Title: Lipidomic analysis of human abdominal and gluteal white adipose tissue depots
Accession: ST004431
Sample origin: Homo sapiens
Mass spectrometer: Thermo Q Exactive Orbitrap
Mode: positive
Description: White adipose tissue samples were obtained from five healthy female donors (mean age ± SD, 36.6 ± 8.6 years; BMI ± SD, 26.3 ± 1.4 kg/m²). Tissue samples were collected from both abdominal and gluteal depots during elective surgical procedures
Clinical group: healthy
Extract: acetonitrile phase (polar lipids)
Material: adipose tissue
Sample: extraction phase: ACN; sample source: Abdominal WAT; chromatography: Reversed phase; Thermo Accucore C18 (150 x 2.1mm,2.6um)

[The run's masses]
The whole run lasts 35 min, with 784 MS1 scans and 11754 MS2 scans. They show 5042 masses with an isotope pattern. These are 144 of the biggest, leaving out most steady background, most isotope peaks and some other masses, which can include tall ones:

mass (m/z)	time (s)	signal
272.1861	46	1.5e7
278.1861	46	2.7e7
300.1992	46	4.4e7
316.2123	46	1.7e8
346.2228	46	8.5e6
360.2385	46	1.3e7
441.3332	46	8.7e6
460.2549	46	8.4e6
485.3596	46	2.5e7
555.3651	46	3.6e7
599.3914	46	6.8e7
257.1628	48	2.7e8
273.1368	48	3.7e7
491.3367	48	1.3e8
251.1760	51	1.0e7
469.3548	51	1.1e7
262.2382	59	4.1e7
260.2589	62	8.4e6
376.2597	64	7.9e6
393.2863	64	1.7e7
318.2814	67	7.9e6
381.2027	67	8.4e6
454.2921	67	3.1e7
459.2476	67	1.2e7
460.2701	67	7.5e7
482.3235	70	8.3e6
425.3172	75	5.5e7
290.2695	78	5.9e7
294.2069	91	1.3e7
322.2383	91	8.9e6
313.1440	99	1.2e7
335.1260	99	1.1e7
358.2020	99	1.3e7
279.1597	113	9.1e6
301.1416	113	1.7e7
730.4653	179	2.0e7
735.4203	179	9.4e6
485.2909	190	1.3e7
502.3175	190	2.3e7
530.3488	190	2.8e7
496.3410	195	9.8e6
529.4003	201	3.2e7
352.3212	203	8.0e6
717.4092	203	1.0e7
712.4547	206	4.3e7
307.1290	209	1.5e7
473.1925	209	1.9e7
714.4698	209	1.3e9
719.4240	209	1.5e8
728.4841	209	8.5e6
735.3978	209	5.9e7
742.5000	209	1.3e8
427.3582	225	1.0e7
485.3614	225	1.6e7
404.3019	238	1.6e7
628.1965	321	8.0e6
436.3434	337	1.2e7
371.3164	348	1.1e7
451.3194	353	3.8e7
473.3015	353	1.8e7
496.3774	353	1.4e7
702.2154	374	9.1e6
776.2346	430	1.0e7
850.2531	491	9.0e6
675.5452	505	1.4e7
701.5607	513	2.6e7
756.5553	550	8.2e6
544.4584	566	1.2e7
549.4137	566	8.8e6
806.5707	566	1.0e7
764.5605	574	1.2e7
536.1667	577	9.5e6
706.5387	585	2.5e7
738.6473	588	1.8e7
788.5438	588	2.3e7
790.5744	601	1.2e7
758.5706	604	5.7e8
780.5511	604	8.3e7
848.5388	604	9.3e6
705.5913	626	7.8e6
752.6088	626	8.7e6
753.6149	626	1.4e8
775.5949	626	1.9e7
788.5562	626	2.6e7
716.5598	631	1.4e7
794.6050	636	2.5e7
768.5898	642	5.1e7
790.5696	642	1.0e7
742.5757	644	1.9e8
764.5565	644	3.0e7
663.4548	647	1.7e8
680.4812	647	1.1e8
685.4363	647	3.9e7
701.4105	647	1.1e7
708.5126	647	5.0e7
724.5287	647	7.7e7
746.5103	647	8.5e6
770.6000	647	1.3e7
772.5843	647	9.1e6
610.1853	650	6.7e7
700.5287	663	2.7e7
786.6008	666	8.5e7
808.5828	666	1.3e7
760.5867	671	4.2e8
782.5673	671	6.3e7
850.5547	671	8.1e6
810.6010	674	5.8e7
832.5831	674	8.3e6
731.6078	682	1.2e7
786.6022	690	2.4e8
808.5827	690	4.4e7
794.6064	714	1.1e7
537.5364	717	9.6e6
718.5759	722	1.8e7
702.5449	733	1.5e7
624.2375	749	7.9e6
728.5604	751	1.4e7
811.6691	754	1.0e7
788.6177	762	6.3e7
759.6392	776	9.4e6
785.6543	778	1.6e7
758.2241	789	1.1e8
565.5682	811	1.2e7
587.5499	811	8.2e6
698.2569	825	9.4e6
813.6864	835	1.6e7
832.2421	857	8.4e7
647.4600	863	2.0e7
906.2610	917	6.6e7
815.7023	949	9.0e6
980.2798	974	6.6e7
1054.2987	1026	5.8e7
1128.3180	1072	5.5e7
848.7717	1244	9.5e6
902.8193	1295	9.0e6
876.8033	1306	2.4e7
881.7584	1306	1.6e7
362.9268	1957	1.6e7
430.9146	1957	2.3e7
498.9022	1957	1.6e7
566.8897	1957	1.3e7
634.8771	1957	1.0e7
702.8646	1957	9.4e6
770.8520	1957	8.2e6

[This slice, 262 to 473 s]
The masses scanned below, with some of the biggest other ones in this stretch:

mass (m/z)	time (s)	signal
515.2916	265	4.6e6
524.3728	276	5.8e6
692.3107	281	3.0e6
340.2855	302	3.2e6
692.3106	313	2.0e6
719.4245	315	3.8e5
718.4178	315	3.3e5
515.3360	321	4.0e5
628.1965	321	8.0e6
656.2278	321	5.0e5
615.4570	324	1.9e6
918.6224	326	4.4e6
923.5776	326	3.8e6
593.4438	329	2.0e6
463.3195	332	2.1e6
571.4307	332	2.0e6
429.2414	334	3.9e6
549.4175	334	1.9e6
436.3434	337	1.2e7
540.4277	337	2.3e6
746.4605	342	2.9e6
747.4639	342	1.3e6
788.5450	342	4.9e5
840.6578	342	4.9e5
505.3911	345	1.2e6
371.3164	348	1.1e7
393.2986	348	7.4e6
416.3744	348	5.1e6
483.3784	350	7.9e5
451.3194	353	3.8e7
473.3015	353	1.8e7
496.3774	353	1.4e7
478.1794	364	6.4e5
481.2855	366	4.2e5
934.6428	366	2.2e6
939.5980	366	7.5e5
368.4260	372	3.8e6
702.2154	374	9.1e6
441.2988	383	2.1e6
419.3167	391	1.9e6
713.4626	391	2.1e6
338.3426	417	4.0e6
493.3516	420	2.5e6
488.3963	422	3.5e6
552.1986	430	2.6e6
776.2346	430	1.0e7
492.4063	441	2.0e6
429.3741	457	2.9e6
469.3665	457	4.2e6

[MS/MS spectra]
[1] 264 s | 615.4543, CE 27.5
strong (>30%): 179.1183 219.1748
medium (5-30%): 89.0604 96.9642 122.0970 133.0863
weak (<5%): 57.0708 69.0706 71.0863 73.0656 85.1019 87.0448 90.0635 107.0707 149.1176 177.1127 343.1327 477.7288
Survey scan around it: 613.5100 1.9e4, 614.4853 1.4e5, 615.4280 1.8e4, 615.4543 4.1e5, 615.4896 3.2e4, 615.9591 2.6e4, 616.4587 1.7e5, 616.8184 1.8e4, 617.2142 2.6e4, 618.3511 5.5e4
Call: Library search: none. Ranked ion formulas (unconfirmed): C40H59N2O3+ 0.25. Small ions: 133.0863 C6H13O3+, 122.0970 C8H12N+, 89.0604 C4H9O2+.

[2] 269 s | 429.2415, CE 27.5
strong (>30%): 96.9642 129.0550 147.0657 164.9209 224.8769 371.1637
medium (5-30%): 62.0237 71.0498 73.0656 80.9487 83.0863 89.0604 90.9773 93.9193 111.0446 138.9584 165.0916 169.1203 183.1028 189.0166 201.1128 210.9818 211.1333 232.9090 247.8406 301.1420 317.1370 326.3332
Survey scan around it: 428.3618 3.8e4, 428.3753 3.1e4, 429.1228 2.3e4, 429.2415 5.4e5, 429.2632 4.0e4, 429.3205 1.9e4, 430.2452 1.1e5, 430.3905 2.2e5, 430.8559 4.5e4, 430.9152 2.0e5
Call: Probably not a sample metabolite as such: magnesium adduct ion, MgC14H37N4O9+.

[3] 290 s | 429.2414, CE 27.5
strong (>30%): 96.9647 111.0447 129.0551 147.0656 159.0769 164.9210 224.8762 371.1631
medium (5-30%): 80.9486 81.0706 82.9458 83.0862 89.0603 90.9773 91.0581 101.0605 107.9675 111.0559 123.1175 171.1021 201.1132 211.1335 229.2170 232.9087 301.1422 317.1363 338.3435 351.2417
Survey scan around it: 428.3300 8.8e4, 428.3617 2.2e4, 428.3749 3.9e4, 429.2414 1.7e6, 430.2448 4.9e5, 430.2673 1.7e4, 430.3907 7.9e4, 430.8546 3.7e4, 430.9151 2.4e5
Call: Ion formula probably C24H38KO4+. This scan alone may not settle the call.

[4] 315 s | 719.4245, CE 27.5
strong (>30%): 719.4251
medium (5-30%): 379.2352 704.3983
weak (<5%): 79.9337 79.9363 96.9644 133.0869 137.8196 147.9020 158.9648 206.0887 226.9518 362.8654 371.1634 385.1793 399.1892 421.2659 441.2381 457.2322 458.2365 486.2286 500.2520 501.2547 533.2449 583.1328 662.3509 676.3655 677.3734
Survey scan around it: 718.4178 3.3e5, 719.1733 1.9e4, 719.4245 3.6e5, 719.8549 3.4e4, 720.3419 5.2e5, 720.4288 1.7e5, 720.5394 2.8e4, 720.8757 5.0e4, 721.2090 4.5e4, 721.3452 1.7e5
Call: Ion formula probably C40H60N2NaO8+. This ion alone may not settle the call.

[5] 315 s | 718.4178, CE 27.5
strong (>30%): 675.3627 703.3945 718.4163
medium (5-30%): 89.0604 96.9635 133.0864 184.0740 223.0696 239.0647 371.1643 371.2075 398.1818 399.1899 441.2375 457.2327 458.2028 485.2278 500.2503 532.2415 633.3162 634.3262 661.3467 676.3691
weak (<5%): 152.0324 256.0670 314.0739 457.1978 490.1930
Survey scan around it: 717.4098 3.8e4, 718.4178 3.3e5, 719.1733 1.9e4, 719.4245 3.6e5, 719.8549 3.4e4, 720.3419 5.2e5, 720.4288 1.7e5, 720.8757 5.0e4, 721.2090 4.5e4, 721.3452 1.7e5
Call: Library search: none. Formula: undetermined. Small ions: 133.0864 C6H13O3+, 89.0604 C4H9O2+.

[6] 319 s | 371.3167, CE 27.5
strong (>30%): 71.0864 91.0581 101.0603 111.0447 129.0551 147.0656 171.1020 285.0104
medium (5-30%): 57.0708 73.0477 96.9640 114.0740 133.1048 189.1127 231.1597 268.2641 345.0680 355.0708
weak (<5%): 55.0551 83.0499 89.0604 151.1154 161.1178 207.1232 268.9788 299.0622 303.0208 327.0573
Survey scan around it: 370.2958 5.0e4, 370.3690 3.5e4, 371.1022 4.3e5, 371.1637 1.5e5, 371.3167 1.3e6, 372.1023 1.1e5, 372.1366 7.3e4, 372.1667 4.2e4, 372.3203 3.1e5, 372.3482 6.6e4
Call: Tentatively Di(2-ethylhexyl) adipate, CCCCC(CC)COC(=O)CCCCC(=O)OCC(CC)CCCC (C22H42O4, [M+H]+). Likely class: Fatty Acyls.
Chance of each structure for C22H42O4 [M+H]+: Di(2-ethylhexyl) adipate, CCCCC(CC)COC(=O)CCCCC(=O)OCC(CC)CCCC 67%; Dioctyl adipate, CCCCCCCCOC(=O)CCCCC(=O)OCCCCCCCC 8%; none of these 25%
Annotated peaks: 57.0708 C4H9+; 71.0864 C5H11+; 101.0603 C5H9O2+; 111.0447 C6H7O2+; 129.0551 C6H9O3+; 147.0656 C6H11O4+; 171.1020 C9H15O3+; 189.1127 C9H17O4+; 231.1597 C12H23O4+

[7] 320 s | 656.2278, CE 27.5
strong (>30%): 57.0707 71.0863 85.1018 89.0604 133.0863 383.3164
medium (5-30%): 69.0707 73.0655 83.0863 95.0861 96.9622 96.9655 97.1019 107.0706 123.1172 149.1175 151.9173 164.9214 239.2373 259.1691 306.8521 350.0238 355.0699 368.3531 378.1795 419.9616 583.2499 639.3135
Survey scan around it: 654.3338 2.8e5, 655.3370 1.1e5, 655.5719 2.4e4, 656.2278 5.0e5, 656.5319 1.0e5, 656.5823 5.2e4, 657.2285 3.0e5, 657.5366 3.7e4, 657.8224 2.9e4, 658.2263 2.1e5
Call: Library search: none. Formula: undetermined. Small ions: 149.1175 C7H17O3+, 133.0863 C6H13O3+, 123.1172 C9H15+, 107.0706 C4H11O3+, 97.1019 C7H13+, 95.0861 C7H11+, 89.0604 C4H9O2+, 85.1018 C6H13+, 83.0863 C6H11+, 73.0655 C4H9O+. Commonly read as 133.0863 (polyethylene glycol unit), 89.0604 (polyethylene glycol unit), though other structures fit.

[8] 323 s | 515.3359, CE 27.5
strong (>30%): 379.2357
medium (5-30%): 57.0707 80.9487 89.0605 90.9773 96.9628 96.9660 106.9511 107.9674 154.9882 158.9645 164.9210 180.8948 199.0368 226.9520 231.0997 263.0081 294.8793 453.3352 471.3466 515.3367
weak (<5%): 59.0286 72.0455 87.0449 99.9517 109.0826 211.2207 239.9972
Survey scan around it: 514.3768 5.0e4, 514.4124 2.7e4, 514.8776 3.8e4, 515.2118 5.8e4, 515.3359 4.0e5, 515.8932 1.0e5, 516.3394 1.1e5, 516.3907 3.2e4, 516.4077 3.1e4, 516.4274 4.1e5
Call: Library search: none. Formula: undetermined. Neutral losses: CO2 to 471.3466. Small ions: 89.0605 C4H9O2+.

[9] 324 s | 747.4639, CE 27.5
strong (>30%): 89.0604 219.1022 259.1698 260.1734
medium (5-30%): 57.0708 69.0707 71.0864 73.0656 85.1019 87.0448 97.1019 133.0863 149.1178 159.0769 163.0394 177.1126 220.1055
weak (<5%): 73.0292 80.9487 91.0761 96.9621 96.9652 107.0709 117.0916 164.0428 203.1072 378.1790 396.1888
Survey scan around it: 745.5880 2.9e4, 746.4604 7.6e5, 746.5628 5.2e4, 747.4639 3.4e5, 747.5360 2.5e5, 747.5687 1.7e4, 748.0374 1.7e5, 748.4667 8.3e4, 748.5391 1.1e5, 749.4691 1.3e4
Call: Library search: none. Formula: undetermined. Small ions: 159.0769 C6H11N2O3+, 149.1178 C7H17O3+, 133.0863 C6H13O3+, 97.1019 C7H13+, 89.0604 C4H9O2+, 87.0448 C4H7O2+, 85.1019 C6H13+. Commonly read as 133.0863 (polyethylene glycol unit), 89.0604 (polyethylene glycol unit), though other structures fit.

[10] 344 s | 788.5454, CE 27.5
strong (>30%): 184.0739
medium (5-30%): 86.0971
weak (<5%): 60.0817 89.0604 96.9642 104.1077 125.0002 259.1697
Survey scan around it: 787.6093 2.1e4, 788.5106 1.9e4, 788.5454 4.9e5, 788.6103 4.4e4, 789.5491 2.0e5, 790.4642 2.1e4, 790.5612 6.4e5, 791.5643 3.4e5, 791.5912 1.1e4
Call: Likely the lipid PS 36:2 (C42H78NO10P, [M+H]+).
Annotated peaks: 86.0971 C5H12N+; 184.0739 C5H15NO4P+

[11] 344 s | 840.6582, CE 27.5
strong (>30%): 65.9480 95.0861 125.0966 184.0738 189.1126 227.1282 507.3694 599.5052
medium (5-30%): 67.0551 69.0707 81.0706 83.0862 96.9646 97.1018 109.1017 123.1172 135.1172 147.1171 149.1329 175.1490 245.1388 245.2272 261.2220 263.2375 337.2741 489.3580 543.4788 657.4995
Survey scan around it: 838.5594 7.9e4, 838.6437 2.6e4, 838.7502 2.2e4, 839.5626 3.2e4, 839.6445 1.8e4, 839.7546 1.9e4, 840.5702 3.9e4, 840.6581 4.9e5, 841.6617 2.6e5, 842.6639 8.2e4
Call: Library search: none. Formula: undetermined. Small ions: 149.1329 C11H17+, 147.1171 C11H15+, 135.1172 C10H15+, 125.0966 C8H13O+, 123.1172 C9H15+, 109.1017 C8H13+, 97.1018 C7H13+, 95.0861 C7H11+, 83.0862 C6H11+, 81.0706 C6H9+.

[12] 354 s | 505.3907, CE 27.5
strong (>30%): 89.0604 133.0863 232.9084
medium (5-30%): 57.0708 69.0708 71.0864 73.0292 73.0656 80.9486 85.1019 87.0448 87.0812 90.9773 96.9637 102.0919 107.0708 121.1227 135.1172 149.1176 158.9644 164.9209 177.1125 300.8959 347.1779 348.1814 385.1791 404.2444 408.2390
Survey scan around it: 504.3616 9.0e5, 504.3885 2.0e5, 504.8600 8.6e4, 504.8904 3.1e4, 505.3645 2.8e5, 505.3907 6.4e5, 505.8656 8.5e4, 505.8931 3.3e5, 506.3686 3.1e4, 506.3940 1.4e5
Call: Likely multiply charged ion. This ion alone may not settle the call.

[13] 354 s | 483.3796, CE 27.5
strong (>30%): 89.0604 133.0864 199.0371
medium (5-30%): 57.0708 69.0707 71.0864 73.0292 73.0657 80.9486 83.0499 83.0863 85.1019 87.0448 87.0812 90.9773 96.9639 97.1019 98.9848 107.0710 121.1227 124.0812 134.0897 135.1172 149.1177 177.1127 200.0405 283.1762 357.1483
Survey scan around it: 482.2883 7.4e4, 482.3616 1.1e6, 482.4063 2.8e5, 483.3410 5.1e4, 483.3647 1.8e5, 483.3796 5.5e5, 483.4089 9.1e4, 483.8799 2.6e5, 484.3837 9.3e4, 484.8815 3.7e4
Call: Likely multiply charged ion. This ion alone may not settle the call.

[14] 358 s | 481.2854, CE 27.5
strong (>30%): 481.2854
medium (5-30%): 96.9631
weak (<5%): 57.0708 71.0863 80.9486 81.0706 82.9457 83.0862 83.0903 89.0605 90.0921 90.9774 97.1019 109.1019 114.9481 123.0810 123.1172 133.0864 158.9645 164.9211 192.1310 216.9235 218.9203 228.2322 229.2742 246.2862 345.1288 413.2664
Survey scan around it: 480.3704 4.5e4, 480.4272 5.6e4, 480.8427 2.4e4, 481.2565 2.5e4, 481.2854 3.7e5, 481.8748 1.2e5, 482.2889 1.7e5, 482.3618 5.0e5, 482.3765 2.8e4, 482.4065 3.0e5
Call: Ion formula probably C28H43NaO3P+. This ion alone may not settle the call.

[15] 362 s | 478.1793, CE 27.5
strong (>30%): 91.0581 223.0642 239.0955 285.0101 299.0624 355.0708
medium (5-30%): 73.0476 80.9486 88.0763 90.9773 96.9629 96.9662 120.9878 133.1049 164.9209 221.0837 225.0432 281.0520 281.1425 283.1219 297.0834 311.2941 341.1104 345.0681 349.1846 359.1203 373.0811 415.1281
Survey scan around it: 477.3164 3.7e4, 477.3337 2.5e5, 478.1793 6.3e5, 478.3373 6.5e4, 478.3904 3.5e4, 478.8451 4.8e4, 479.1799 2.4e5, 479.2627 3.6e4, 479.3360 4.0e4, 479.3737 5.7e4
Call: Likely siloxane background ion.

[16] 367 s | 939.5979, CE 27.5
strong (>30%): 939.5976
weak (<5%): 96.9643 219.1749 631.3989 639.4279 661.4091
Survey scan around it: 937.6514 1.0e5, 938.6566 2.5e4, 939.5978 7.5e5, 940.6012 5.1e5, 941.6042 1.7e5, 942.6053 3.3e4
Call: [M+Na]+ of C56H84O10, probably CC(C)(C)c1cc(CCC(=O)OCC(CO)(COC(=O)CCc2cc(C(C)(C)C)c(O)c(C(C)(C)C)c2)COC(=O)CCc2cc(C(C)(C)C)c(O)c(C(C)(C)C)c2)cc(C(C)(C)C)c1O.
Chance of each structure for C56H84O10 [M+Na]+: CC(C)(C)c1cc(CCC(=O)OCC(CO)(COC(=O)CCc2cc(C(C)(C)C)c(O)c(C(C)(C)C)c2)COC(=O)CCc2cc(C(C)(C)C)c(O)c(C(C)(C)C)c2)cc(C(C)(C)C)c1O 73%; none of these 27%
Annotated peaks: 219.1749 C15H23O+ (piece *Cc1cc(C(C)(C)C)c(O)c(C(C)(C)C)c1); 631.3989 C38H56NaO6+; 639.4279 C39H59O7+; 661.4091 C39H58NaO7+; 939.5976 precursor

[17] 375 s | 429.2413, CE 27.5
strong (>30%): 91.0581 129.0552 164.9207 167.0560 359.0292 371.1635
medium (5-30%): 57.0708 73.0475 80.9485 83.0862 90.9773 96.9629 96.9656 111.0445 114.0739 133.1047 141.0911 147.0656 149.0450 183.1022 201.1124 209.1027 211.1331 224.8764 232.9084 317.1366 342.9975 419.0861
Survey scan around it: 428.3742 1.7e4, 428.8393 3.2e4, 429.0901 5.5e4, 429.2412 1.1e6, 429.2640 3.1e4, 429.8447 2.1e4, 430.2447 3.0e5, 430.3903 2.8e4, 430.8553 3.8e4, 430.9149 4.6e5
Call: Probably not a sample metabolite as such: magnesium adduct ion, MgC14H37N4O9+. This scan alone may not settle the call.

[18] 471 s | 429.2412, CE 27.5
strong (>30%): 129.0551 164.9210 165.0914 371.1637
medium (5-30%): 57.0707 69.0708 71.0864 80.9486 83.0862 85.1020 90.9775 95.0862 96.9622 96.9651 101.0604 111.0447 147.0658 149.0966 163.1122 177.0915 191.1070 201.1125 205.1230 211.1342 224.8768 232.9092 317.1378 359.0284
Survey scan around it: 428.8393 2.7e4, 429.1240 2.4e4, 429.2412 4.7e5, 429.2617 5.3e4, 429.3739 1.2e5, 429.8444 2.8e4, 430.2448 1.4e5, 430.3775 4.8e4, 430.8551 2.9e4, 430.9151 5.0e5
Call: Tentatively 9'-Carboxy-alpha-chromanol, Cc1c(C)c2c(c(C)c1O)CCC(C)(CCCC(C)CCCC(C)C(=O)O)O2 (C24H38O4, [M+K]+).
Chance of each structure for C24H38O4 [M+K]+: 9'-Carboxy-alpha-chromanol, Cc1c(C)c2c(c(C)c1O)CCC(C)(CCCC(C)CCCC(C)C(=O)O)O2 60%; none of these 40%
Annotated peaks: 57.0707 C4H9+; 69.0708 C5H9+; 71.0864 C5H11+; 83.0862 C6H11+; 85.1020 C6H13+; 95.0862 C7H11+; 101.0604 C5H9O2+; 111.0447 C6H7O2+; 129.0551 C6H9O3+; 147.0658 C6H11O4+; 149.0966 C10H13O+; 163.1122 C11H15O+; 165.0914 C10H13O2+; 177.0915 C11H13O2+; 191.1070 C12H15O2+; 201.1125 C10H17O4+; 205.1230 C13H17O2+; 211.1342 C12H19O3+; 371.1637 C20H28KO4+ (C4H10 lost)

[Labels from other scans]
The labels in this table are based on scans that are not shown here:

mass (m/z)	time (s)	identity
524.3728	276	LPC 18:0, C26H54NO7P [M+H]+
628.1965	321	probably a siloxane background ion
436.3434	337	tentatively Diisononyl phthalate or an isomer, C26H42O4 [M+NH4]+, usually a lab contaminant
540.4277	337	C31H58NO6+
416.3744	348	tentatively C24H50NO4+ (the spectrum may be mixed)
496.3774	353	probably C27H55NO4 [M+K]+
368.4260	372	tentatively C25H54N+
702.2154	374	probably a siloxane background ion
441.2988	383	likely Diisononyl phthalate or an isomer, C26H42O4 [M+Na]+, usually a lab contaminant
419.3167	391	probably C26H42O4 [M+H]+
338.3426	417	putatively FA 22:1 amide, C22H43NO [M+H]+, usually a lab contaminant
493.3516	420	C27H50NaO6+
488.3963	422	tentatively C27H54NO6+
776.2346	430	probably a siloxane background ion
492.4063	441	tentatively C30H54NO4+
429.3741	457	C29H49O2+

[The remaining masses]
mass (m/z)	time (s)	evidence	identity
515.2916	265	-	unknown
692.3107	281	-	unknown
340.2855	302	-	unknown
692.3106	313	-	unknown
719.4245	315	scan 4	tentatively C40H60N2NaO8+
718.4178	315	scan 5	unknown
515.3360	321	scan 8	unknown
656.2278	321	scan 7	unknown
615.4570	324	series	likely an ethoxylated polymer, one of a series with steps of C2H4O
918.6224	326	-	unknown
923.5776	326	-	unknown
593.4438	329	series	likely an ethoxylated polymer, one of a series with steps of C2H4O
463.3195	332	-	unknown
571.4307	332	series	likely an ethoxylated polymer, one of a series with steps of C2H4O
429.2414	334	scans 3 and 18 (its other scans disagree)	tentatively 9'-Carboxy-alpha-chromanol, C24H38O4 [M+K]+
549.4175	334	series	likely an ethoxylated polymer, one of a series with steps of C2H4O
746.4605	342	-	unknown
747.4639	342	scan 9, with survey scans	probably an isotope peak of 746.4605
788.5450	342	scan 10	likely PS 36:2, C42H78NO10P [M+H]+
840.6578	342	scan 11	unknown
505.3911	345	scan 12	probably a multiply charged ion, in a PEG-type series, so probably a contaminant
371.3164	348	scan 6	tentatively Di(2-ethylhexyl) adipate, C22H42O4 [M+H]+, usually a lab contaminant
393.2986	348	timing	probably [M+Na]+ of the molecule that gives 371.3164 (tentatively Di(2-ethylhexyl) adipate), usually a lab contaminant
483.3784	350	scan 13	probably a multiply charged ion, in a PEG-type series, so probably a contaminant
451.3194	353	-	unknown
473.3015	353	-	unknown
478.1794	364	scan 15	probably a siloxane background ion
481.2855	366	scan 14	tentatively C28H43NaO3P+
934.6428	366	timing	probably [M+NH4]+ of the molecule that gives 939.5980 (C56H84O10), usually a lab contaminant
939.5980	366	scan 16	likely CC(C)(C)c1cc(CCC(=O)OCC(CO)(COC(=O)CCc2cc(C(C)(C)C)c(O)c(C(C)(C)C)c2)COC(=O)CCc2cc(C(C)(C)C)c(O)c(C(C)(C)C)c2)cc(C(C)(C)C)c1O, C56H84O10 [M+Na]+, usually a lab contaminant
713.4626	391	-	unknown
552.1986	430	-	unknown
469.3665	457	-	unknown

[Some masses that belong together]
- At 348 s, 2 masses probably come from one molecule, tentatively Di(2-ethylhexyl) adipate (C22H42O4), usually a lab contaminant: 371.3164 [M+H]+ and 393.2986 [M+Na]+.
- At 366 s, 2 masses probably come from one molecule, likely CC(C)(C)c1cc(CCC(=O)OCC(CO)(COC(=O)CCc2cc(C(C)(C)C)c(O)c(C(C)(C)C)c2)COC(=O)CCc2cc(C(C)(C)C)c(O)c(C(C)(C)C)c2)cc(C(C)(C)C)c1O (C56H84O10), usually a lab contaminant: 939.5980 [M+Na]+ and 934.6428 [M+NH4]+.